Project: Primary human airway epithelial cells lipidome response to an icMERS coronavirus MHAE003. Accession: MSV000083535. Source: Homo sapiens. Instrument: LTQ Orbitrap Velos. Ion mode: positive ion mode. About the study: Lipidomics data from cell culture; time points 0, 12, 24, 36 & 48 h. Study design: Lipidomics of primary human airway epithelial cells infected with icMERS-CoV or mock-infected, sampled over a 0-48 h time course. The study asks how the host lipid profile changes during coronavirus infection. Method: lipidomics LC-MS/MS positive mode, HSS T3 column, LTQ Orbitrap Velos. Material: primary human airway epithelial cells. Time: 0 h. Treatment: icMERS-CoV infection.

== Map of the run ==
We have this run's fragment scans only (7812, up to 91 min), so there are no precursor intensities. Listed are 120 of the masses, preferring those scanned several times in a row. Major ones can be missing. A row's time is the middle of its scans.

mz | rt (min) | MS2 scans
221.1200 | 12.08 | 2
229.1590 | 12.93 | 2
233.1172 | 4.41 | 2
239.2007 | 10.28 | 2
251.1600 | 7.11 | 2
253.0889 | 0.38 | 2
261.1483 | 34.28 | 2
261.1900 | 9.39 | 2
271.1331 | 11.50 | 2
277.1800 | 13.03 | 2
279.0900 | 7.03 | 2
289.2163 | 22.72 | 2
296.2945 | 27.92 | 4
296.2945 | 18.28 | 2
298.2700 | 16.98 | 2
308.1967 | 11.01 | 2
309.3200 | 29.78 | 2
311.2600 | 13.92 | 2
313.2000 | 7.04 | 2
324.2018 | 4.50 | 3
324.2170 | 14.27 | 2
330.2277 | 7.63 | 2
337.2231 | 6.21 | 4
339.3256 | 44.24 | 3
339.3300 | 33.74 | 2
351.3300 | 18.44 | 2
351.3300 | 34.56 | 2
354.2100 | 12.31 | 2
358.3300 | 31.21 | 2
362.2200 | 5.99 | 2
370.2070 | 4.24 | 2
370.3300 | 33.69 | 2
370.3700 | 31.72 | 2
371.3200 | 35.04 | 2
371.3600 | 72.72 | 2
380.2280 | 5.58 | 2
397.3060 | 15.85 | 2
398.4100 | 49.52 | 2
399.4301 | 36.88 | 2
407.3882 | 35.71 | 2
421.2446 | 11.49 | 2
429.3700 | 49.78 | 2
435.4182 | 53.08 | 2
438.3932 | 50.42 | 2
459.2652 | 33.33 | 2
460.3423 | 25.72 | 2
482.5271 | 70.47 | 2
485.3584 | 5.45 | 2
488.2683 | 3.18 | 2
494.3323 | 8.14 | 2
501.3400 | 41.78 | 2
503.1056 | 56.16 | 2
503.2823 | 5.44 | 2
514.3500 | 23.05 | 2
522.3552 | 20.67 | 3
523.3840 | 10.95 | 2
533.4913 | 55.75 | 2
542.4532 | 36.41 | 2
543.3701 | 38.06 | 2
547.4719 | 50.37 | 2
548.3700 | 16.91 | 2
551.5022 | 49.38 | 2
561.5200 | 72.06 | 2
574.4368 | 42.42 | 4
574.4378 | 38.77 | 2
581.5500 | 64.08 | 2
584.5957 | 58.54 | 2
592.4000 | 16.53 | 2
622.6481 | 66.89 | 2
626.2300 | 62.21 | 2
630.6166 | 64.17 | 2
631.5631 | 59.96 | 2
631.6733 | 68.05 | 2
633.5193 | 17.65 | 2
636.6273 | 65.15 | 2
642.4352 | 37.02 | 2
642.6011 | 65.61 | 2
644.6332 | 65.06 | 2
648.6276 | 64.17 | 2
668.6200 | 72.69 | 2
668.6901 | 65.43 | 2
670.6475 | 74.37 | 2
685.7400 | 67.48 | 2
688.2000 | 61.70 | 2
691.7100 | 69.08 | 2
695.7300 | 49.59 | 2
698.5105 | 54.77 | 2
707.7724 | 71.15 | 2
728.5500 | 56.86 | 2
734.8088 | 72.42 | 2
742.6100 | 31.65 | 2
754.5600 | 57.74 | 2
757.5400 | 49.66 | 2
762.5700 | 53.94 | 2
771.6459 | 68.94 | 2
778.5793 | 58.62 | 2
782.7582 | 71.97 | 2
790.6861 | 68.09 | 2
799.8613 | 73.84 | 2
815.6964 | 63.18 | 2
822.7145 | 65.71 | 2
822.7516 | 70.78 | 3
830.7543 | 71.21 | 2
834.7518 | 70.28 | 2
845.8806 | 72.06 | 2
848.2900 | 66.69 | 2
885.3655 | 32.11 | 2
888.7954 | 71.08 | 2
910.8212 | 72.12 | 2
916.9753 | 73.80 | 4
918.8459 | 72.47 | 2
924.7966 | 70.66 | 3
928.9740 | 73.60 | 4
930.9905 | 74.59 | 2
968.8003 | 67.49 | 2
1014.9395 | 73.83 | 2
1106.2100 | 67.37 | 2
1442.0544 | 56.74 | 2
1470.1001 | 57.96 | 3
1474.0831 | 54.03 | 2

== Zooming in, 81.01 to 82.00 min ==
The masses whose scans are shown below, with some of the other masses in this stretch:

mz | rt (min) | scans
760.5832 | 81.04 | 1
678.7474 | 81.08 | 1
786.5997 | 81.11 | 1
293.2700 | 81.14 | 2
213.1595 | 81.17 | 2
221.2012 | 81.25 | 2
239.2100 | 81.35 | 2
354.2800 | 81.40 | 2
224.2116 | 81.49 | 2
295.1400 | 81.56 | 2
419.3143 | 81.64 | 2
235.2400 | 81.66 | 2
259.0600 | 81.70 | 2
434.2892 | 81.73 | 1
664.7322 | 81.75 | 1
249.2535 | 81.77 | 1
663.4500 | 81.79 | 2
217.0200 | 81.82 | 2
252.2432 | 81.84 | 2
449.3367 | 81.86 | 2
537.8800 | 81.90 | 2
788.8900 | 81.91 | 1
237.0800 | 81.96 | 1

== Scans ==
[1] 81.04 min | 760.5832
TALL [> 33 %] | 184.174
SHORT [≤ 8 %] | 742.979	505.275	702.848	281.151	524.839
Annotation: Ion formula C42H83NO8P+; adduct and structure open. Much of the strong signal is not assigned to this ion.

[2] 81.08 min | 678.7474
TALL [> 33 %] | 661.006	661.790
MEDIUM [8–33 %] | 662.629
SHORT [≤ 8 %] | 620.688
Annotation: Reads as inorganic or metal-containing ion. This scan alone may not settle the call.

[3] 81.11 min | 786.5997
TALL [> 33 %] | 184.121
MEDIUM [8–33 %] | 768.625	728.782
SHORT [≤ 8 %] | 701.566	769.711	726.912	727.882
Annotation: Ion formula probably C44H85NO8P+. Much of the strong signal is not assigned to this ion.

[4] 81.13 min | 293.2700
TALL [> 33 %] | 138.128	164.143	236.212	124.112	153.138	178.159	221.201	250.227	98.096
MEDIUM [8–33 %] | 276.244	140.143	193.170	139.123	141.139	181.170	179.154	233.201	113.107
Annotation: Likely formula C17H32N4 ([M+H]+, ion C17H33N4+).
Peak assignments: 98.096: C6H12N+; 113.107: C6H13N2+; 124.112: C8H14N+; 138.128: C9H16N+; 139.123: C8H15N2+; 140.143: C9H18N+; 141.139: C8H17N2+; 153.138: C9H17N2+; 164.143: C11H18N+; 178.159: C12H20N+; 179.154: C11H19N2+; 181.170: C11H21N2+; 193.170: C12H21N2+; 221.201: C14H25N2+; 233.201: C15H25N2+; 236.212: C14H26N3+; 250.227: C15H28N3+; 276.244: C17H30N3+

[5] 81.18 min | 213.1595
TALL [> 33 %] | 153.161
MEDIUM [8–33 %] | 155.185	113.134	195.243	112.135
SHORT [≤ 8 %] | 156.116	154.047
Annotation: Ion formula C11H21N2O2+; adduct and structure open. This scan alone may not settle the call.

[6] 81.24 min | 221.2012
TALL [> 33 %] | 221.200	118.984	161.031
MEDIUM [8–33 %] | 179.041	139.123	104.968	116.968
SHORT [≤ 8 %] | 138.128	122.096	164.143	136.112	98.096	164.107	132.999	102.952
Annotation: Ion formula probably C14H25N2+. Another ion of the same compound would help confirm this.

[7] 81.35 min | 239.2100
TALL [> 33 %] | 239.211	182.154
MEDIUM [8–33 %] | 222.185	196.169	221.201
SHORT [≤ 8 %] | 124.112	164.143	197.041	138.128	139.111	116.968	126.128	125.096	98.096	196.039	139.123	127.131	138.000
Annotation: Likely formula C14H26N2O ([M+H]+, ion C14H27N2O+).
Peak assignments: 98.096: C6H12N+; 124.112: C8H14N+; 125.096: C8H13O+; 126.128: C8H16N+; 138.128: C9H16N+; 139.111: C9H15O+; 139.123: C8H15N2+; 164.143: C11H18N+; 182.154: C11H20NO+; 196.169: C12H22NO+; 221.201: C14H25N2+; 222.185: C14H24NO+; 239.211: C14H27N2O+ (precursor)

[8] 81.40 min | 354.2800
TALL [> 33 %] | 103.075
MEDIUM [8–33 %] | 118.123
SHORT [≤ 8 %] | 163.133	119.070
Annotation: By mass alone: 163.133 C8H19O3+, 119.070 C5H11O3+, 118.123 C6H16NO+.

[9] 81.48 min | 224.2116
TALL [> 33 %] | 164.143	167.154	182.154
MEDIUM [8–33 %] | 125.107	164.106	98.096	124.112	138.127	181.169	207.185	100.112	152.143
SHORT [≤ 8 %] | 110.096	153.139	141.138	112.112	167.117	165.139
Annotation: Likely formula C13H25N3 ([M+H]+, ion C13H26N3+).
Peak assignments: 98.096: C6H12N+; 100.112: C6H14N+; 110.096: C7H12N+; 112.112: C7H14N+; 124.112: C8H14N+; 125.107: C7H13N2+; 138.127: C9H16N+; 141.138: C8H17N2+; 152.143: C10H18N+; 153.139: C9H17N2+; 164.143: C11H18N+; 165.139: C10H17N2+; 167.154: C10H19N2+; 181.169: C11H21N2+; 207.185: C13H23N2+
Structure candidates for C13H25N3 [M+H]+, most likely first: CC(C)C1N2CC3(C)CN1CC(C)(C2)C3N, p=0.11; something else, p=0.89

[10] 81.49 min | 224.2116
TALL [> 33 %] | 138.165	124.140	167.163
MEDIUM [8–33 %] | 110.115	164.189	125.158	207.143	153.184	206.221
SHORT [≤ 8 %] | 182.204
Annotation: Ion formula C13H26N3+; adduct and structure open. This scan alone may not settle the call. Much of the strong signal is not assigned to this ion.

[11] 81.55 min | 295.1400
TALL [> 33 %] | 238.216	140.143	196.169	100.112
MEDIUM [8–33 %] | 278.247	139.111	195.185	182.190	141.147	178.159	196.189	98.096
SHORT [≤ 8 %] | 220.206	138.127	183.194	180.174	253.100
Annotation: By mass alone: 140.143 C9H18N+, 138.127 C9H16N+, 100.112 C6H14N+, 98.096 C6H12N+.

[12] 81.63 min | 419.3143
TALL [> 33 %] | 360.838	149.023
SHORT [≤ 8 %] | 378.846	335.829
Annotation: Likely formula C26H42O4 ([M+H]+, ion C26H43O4+). Much of the strong signal is not assigned to this ion.

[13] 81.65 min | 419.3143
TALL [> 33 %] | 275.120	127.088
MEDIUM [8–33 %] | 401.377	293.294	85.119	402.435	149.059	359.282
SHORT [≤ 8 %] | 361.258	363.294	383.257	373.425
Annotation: Ion formula probably C26H43O4+. This scan alone may not settle the call. Much of the strong signal is not assigned to this ion.

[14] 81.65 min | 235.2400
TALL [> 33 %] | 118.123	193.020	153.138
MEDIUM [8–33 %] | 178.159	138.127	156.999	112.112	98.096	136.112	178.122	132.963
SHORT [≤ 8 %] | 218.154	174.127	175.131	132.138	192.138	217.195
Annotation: Possibly a dimer of the ion at 118.123.

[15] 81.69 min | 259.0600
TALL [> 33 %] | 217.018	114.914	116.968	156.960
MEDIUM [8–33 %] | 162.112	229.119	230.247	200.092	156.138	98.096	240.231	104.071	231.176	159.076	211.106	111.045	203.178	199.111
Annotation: By mass alone: 111.045 C6H7O2+, 104.071 C4H10NO2+, 98.096 C6H12N+.

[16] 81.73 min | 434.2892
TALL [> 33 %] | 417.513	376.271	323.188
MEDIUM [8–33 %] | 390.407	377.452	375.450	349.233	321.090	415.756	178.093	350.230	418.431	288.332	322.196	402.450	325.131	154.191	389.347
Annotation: Ion formula probably C25H40NO5+. This scan alone may not settle the call. Much of the strong signal is not assigned to this ion.

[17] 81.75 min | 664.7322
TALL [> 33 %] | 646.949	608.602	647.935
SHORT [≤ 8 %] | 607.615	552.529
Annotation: Reads as inorganic or metal-containing ion.

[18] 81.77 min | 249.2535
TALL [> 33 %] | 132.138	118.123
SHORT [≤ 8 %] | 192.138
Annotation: By mass alone: 132.138 C7H18NO+, 118.123 C6H16NO+.

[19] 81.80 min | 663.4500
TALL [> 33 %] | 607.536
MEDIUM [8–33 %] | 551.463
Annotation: Ion formula C42H64O4P+; adduct and structure open. This scan alone may not settle the call. Much of the strong signal is not assigned to this ion.

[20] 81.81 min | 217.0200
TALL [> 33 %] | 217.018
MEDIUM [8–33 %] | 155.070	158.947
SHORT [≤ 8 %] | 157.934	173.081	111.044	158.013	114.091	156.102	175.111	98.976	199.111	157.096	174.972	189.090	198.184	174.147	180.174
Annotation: Not annotated.

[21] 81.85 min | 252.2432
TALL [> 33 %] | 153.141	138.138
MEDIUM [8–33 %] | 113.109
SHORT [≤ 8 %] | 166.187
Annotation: Ion formula C15H30N3+; adduct and structure open. This scan alone may not settle the call. Much of the strong signal is not assigned to this ion.

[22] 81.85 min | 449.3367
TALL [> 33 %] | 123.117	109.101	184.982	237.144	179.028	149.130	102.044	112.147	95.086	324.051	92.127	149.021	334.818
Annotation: Ion formula probably C26H45N2O4+.

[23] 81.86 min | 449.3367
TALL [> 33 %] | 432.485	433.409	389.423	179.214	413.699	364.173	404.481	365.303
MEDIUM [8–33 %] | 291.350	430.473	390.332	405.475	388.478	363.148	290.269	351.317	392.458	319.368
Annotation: Ion formula probably C26H45N2O4+. This scan alone may not settle the call. Much of the strong signal is not assigned to this ion.

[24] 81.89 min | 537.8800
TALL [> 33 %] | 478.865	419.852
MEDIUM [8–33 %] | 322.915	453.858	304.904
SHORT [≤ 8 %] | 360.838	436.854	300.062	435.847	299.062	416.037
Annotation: Reads as inorganic or metal-containing ion.

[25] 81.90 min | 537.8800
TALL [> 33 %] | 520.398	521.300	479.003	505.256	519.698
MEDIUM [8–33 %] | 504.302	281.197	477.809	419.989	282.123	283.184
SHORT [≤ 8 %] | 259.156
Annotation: Reads as inorganic or metal-containing ion. This scan alone may not settle the call.

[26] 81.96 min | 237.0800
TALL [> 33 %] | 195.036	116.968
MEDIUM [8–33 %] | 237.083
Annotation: Reads as inorganic or metal-containing ion.

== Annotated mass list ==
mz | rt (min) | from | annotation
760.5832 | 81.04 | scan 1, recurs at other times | probably C42H83NO8P+ (the spectrum may be mixed) (perhaps background, or a peak's tail)
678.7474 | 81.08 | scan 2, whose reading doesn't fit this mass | unknown
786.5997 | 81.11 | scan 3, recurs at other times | tentatively C44H85NO8P+ (the spectrum may be mixed) (perhaps background, or a peak's tail)
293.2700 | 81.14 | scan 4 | probably C17H32N4 [M+H]+
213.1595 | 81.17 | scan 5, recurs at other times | probably C11H21N2O2+ (perhaps background, or a peak's tail)
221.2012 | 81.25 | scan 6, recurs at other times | tentatively C14H25N2+ (perhaps background, or a peak's tail)
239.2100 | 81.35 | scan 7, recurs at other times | probably C14H26N2O [M+H]+ (perhaps background, or a peak's tail)
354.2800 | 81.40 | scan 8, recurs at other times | unknown (perhaps background, or a peak's tail)
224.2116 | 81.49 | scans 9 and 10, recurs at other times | probably C13H25N3 [M+H]+ (perhaps background, or a peak's tail)
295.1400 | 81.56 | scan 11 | unknown
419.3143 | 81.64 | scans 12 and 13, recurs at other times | probably C26H42O4 [M+H]+ (the spectrum may be mixed) (perhaps background, or a peak's tail)
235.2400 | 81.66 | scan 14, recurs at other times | unknown (perhaps background, or a peak's tail)
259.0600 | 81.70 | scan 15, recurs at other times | unknown (perhaps background, or a peak's tail)
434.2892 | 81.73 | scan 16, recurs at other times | tentatively C25H40NO5+ (the spectrum may be mixed) (perhaps background, or a peak's tail)
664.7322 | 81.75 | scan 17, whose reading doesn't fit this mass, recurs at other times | unknown (perhaps background, or a peak's tail)
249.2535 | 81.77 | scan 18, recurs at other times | unknown (perhaps background, or a peak's tail)
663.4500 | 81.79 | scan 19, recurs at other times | probably C42H64O4P+ (the spectrum may be mixed) (perhaps background, or a peak's tail)
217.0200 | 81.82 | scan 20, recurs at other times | unknown (perhaps background, or a peak's tail)
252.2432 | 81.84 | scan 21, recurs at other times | probably C15H30N3+ (the spectrum may be mixed) (perhaps background, or a peak's tail)
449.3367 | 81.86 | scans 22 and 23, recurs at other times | tentatively C26H45N2O4+ (perhaps background, or a peak's tail)
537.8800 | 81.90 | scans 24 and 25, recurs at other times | probably an inorganic or metal-containing ion (perhaps background, or a peak's tail)
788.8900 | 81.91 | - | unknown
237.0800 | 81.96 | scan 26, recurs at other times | probably an inorganic or metal-containing ion (perhaps background, or a peak's tail)